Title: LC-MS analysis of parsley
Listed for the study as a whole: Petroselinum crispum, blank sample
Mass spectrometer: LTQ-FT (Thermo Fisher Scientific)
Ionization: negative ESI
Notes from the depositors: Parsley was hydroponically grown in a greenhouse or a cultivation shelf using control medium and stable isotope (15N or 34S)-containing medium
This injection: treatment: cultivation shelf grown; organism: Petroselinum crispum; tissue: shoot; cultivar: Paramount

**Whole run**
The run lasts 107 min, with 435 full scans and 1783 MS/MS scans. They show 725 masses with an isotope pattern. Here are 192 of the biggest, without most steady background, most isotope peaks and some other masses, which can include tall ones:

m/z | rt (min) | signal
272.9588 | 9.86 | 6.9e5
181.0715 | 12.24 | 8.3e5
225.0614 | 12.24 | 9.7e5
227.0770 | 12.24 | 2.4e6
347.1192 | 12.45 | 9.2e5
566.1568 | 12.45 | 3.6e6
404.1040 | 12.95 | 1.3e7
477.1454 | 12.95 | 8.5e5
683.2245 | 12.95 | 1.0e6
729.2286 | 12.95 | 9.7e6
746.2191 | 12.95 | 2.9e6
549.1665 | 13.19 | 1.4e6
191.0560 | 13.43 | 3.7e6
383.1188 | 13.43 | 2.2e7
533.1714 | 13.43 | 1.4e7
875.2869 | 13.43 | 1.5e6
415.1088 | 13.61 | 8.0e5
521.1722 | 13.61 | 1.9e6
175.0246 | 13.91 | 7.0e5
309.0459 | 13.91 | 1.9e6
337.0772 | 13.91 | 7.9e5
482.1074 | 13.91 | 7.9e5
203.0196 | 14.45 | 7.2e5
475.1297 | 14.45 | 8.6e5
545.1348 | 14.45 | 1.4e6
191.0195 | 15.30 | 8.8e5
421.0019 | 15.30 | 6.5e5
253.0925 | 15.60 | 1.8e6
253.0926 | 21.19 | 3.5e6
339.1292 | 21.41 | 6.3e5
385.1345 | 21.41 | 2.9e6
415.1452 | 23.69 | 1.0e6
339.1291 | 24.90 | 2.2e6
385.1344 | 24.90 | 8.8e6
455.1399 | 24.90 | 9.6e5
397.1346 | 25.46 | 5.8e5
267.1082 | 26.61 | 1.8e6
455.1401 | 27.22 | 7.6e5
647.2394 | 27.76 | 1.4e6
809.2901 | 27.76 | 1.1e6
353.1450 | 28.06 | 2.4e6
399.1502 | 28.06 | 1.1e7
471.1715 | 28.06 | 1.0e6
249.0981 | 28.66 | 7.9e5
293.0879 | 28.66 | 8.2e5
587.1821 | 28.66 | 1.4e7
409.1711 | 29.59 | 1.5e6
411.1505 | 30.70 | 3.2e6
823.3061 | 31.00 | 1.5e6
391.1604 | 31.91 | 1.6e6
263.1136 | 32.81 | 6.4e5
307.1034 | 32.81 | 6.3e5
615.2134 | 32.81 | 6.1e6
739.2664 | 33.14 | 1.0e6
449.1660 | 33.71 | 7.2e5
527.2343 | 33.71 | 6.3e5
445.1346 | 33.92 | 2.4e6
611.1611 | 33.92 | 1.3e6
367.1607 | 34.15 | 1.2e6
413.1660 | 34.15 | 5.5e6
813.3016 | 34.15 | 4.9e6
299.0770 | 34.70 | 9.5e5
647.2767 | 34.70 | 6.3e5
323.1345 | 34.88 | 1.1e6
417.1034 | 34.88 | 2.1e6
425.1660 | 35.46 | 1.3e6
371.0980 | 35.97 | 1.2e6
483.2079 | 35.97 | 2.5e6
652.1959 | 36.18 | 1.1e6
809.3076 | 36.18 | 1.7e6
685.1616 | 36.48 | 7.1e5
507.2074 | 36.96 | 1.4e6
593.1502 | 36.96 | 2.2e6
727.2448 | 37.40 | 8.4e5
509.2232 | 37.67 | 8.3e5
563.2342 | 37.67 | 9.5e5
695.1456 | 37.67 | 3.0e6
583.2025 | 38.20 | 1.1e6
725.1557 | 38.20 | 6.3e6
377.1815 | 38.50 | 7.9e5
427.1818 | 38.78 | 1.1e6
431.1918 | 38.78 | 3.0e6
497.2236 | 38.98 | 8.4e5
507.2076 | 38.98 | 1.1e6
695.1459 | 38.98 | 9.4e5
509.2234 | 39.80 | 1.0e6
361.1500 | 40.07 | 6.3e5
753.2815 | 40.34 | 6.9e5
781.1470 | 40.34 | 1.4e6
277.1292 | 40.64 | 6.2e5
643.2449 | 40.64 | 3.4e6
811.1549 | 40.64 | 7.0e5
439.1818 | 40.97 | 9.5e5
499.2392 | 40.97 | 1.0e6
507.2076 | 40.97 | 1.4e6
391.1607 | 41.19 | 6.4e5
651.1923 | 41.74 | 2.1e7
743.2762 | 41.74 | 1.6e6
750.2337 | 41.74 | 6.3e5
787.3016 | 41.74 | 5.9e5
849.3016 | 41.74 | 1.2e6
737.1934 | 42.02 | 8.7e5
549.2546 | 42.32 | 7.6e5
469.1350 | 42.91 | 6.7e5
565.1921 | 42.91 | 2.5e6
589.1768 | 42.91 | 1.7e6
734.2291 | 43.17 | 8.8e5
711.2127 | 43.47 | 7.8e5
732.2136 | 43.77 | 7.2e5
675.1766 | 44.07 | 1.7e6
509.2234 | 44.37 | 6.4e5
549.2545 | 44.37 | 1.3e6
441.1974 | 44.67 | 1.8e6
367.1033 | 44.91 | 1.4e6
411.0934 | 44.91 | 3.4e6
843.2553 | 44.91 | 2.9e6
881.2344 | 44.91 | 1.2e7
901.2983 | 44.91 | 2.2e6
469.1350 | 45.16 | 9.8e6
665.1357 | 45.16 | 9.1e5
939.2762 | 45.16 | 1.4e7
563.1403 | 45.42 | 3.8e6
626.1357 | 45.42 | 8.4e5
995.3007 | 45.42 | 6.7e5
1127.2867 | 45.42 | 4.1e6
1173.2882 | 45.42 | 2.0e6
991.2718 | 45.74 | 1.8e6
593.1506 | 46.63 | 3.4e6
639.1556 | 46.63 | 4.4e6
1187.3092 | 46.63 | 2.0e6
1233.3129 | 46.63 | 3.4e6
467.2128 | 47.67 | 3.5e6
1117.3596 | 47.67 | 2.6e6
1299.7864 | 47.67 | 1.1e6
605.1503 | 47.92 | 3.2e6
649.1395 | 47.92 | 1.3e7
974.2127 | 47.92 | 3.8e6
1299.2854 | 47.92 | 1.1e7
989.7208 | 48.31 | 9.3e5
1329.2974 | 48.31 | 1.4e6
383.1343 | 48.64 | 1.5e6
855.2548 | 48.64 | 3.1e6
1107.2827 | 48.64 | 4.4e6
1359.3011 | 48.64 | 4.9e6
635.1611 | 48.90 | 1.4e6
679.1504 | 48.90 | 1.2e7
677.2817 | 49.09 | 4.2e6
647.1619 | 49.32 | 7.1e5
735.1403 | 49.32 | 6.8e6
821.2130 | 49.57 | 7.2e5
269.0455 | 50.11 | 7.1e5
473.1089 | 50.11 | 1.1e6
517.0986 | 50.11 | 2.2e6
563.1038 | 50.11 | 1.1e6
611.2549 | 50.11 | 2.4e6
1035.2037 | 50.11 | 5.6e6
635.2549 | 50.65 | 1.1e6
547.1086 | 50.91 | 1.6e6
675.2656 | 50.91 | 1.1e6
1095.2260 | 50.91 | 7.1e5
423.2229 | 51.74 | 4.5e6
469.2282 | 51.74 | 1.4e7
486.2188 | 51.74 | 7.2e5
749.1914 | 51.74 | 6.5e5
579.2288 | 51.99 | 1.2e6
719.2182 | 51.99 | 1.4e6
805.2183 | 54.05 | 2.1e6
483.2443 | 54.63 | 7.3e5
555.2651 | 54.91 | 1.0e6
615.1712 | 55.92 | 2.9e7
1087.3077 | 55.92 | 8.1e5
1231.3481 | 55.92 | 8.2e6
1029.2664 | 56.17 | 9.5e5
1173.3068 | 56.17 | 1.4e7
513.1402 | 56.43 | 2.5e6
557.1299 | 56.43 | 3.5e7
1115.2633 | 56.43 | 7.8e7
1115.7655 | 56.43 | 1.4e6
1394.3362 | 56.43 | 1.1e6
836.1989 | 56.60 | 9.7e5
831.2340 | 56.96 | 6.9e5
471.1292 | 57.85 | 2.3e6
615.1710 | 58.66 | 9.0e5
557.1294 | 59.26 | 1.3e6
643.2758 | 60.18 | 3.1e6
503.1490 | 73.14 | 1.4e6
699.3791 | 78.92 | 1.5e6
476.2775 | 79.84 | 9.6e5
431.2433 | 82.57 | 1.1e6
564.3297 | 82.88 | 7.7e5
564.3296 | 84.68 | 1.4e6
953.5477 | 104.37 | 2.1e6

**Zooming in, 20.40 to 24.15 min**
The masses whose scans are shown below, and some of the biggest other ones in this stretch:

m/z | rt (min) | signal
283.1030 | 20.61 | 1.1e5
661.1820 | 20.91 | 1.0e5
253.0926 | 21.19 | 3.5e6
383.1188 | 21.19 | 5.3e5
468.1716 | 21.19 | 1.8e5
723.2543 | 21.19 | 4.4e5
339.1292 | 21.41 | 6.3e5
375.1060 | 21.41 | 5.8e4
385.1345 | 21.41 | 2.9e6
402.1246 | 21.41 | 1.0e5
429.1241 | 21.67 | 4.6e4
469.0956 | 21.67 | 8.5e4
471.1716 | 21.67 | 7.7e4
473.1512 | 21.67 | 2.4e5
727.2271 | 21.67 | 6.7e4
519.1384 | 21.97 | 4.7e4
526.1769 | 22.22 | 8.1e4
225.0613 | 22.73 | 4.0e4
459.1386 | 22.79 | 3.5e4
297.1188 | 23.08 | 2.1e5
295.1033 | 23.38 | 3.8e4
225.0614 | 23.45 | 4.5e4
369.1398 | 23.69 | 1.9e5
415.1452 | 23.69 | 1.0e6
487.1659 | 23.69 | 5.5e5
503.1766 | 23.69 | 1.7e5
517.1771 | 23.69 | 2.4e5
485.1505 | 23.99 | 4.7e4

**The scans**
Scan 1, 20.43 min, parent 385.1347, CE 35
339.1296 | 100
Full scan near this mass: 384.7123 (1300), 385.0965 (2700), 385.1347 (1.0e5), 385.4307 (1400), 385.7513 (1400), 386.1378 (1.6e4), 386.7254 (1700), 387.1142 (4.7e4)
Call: Composition C14H25O12-; not identified further. Class: Organooxygen compounds. Another ion of the same compound would help confirm this.
Peak formulas, by exact mass:
  339.1296 C13H23O10-

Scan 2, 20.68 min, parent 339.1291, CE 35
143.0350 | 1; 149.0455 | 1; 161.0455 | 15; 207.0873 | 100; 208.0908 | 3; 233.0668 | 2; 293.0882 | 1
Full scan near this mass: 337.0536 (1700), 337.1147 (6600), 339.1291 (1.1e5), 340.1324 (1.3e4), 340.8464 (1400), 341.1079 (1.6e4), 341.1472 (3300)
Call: This mass peaks at the same time as that of scan 1, and the two masses fit one molecule, C13H24O10, as [M+HCOO]- there and [M-H]- here. So this ion is probably C13H23O10-.
Peak formulas, by exact mass:
  207.0873 C8H15O6-
  161.0455 C6H9O5-

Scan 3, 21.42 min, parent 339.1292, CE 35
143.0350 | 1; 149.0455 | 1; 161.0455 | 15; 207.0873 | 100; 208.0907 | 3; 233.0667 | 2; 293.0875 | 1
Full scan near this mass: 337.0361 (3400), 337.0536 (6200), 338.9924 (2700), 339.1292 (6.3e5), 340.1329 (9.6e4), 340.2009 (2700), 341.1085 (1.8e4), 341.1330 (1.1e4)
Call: This mass peaks at the same time as that of scan 1, and together they fit one molecule, C13H24O10, as [M+HCOO]- there and [M-H]- here. The ion is then C13H23O10-.
Peak formulas, by exact mass:
  207.0873 C8H15O6-
  161.0455 C6H9O5-

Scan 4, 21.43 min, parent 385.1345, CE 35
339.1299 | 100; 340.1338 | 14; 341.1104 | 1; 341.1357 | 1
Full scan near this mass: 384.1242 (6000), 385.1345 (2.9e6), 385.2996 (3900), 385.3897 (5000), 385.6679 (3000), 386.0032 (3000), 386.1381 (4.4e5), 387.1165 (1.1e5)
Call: Composition C14H25O12-; not identified further. Class: Organooxygen compounds. Another ion of the same compound would help confirm this.
Peak formulas, by exact mass:
  339.1299 C13H23O10-

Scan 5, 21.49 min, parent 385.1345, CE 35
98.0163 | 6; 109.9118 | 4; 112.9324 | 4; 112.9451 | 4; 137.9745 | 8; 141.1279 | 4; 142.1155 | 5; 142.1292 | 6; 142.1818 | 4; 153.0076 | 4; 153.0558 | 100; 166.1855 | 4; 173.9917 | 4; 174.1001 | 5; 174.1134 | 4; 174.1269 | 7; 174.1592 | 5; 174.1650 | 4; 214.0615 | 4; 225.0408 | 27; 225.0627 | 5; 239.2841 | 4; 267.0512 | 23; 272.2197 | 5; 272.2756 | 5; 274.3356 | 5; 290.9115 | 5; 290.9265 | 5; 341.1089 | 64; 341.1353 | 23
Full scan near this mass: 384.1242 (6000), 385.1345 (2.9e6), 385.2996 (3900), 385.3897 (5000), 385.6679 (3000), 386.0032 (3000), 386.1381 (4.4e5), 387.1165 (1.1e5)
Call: Composition C14H25O12-; not identified further. Class: Organooxygen compounds. Another ion of the same compound would help confirm this.
Peak formulas, by exact mass:
  341.1089 C12H21O11-
  267.0512 C12H11O7-
  153.0558 C8H9O3-

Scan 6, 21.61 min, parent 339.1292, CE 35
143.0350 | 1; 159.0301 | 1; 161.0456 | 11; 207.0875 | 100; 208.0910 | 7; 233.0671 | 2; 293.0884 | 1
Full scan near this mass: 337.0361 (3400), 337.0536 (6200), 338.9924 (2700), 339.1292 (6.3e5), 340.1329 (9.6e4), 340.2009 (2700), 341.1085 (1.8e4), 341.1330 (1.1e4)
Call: This mass peaks at the same time as that of scan 1, and together they fit one molecule, C13H24O10, as [M+HCOO]- there and [M-H]- here. That would make the ion C13H23O10-.
Peak formulas, by exact mass:
  207.0875 C8H15O6-
  161.0456 C6H9O5-

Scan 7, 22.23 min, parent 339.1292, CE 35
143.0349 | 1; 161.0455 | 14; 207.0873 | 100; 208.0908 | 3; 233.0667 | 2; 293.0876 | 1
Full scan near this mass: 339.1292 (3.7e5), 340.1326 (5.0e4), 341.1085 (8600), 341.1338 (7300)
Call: This mass peaks at the same time as that of scan 1, and the two masses fit one molecule, C13H24O10, as [M+HCOO]- there and [M-H]- here. So this ion is probably C13H23O10-.
Peak formulas, by exact mass:
  207.0873 C8H15O6-
  161.0455 C6H9O5-

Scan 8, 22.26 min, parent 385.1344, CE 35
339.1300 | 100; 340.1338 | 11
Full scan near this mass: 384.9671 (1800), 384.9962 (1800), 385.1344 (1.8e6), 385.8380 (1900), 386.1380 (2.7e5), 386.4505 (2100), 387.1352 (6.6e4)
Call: Composition C14H25O12-; not identified further. Class: Organooxygen compounds. Another ion of the same compound would help confirm this.
Peak formulas, by exact mass:
  339.1300 C13H23O10-

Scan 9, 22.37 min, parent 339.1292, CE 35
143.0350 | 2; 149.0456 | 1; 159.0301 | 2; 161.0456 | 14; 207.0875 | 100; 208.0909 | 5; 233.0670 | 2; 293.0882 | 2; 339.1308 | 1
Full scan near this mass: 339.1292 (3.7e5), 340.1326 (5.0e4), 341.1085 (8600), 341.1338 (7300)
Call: This mass peaks at the same time as that of scan 1, and together they fit one molecule, C13H24O10, as [M+HCOO]- there and [M-H]- here. So this ion is probably C13H23O10-.
Peak formulas, by exact mass:
  339.1308 C13H23O10- precursor
  207.0875 C8H15O6-
  161.0456 C6H9O5-

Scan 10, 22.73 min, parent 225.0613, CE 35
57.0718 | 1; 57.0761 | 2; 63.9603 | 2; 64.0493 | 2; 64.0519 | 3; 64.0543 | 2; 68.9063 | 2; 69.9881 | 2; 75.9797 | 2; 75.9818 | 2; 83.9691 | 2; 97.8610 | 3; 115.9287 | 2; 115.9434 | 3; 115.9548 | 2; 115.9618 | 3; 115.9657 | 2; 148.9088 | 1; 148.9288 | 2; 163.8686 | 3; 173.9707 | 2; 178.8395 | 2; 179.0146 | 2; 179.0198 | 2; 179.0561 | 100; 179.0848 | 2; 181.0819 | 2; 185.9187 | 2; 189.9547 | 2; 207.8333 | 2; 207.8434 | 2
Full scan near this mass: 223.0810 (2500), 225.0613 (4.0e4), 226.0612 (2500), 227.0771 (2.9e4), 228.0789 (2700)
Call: Composition C7H13O8-; not identified further.
Peak formulas, by exact mass:
  179.0561 C6H11O6-

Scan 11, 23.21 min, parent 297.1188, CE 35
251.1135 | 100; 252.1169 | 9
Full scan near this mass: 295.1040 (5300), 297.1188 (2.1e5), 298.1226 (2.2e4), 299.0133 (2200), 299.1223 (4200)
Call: Composition C11H21O9-; not identified further.
Peak formulas, by exact mass:
  251.1135 C10H19O7-

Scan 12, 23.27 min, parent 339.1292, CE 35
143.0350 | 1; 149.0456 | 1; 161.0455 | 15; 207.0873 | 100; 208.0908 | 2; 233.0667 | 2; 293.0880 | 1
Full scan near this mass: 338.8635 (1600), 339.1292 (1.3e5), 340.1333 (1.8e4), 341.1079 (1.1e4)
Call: This mass peaks at the same time as that of scan 1, and together they fit one molecule, C13H24O10, as [M+HCOO]- there and [M-H]- here. The ion is then C13H23O10-.
Peak formulas, by exact mass:
  207.0873 C8H15O6-
  161.0455 C6H9O5-

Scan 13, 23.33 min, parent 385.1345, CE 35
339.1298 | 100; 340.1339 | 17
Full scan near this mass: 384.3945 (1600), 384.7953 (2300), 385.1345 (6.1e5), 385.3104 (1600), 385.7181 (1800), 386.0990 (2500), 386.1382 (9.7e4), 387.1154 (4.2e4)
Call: Composition C14H25O12-; not identified further. Class: Organooxygen compounds. Another ion of the same compound would help confirm this.
Peak formulas, by exact mass:
  339.1298 C13H23O10-

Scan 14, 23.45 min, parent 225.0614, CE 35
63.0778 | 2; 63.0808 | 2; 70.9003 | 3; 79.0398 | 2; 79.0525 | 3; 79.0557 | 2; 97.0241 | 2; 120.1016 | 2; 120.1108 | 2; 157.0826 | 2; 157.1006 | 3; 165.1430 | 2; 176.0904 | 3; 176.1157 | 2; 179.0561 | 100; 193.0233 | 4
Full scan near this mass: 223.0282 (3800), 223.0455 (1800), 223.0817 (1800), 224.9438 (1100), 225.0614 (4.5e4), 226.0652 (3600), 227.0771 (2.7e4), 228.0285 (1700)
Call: Composition C7H13O8-; not identified further.
Peak formulas, by exact mass:
  179.0561 C6H11O6-

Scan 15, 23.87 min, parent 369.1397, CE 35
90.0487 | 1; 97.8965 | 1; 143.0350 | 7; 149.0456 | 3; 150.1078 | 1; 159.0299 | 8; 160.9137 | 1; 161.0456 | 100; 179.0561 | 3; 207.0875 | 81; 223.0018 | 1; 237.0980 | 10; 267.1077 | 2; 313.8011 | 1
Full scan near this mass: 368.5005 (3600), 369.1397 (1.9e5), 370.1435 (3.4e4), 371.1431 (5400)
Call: Best ion formula, uncertain: C14H25O11-.
Peak formulas, by exact mass:
  237.0980 C9H17O7-
  207.0875 C8H15O6-
  161.0456 C6H9O5-
  159.0299 C6H7O5-
  143.0350 C6H7O4-

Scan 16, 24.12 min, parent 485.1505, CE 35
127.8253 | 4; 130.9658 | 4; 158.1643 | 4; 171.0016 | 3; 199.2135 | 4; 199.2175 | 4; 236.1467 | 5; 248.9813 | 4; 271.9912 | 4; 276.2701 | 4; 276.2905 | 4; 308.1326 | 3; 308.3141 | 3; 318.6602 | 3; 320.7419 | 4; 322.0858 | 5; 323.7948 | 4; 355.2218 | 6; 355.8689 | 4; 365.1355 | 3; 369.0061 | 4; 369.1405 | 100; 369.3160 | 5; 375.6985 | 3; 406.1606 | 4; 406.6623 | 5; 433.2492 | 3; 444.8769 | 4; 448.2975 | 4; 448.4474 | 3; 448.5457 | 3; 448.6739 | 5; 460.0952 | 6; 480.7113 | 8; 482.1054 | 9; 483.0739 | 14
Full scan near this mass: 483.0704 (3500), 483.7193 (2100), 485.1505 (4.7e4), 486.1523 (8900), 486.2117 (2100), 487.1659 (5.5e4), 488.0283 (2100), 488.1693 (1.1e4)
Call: Best ion formula, uncertain: C18H29O15-.
Peak formulas, by exact mass:
  369.1405 C14H25O11-

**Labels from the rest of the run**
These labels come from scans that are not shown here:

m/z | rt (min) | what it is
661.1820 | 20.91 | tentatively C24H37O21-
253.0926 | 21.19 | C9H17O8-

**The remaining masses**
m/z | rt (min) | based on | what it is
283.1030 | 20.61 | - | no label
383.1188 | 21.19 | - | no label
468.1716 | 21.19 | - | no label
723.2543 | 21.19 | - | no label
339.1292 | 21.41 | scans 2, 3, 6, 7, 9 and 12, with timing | probably [M-H]- of the molecule that gives 385.1345 (C13H24O10)
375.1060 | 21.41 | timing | probably [M+Cl]- of the molecule that gives 385.1345 (C13H24O10)
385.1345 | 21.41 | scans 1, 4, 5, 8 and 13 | probably C14H25O12-, which with 339.1292, 375.1060 and 402.1246 fits [M+HCOO]- of C13H24O10
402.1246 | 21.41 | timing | probably [M+NO3]- of the molecule that gives 385.1345 (C13H24O10)
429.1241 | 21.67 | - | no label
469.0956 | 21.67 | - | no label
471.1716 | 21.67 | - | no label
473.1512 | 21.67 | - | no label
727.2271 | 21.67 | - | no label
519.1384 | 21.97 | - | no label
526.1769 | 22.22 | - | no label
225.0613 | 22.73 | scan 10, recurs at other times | C7H13O8- (perhaps background, or a peak's tail)
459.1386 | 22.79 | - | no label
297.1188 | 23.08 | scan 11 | C11H21O9-
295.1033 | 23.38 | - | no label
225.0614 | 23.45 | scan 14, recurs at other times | C7H13O8- (perhaps background, or a peak's tail)
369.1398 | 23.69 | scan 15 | tentatively C14H25O11-
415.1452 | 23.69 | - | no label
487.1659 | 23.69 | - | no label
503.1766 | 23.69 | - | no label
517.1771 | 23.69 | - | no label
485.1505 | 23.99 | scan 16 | tentatively C18H29O15-

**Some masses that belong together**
- At 21.41 min, 4 masses probably come from one molecule, C13H24O10: 385.1345 [M+HCOO]-, 339.1292 [M-H]-, 375.1060 [M+Cl]- and 402.1246 [M+NO3]-.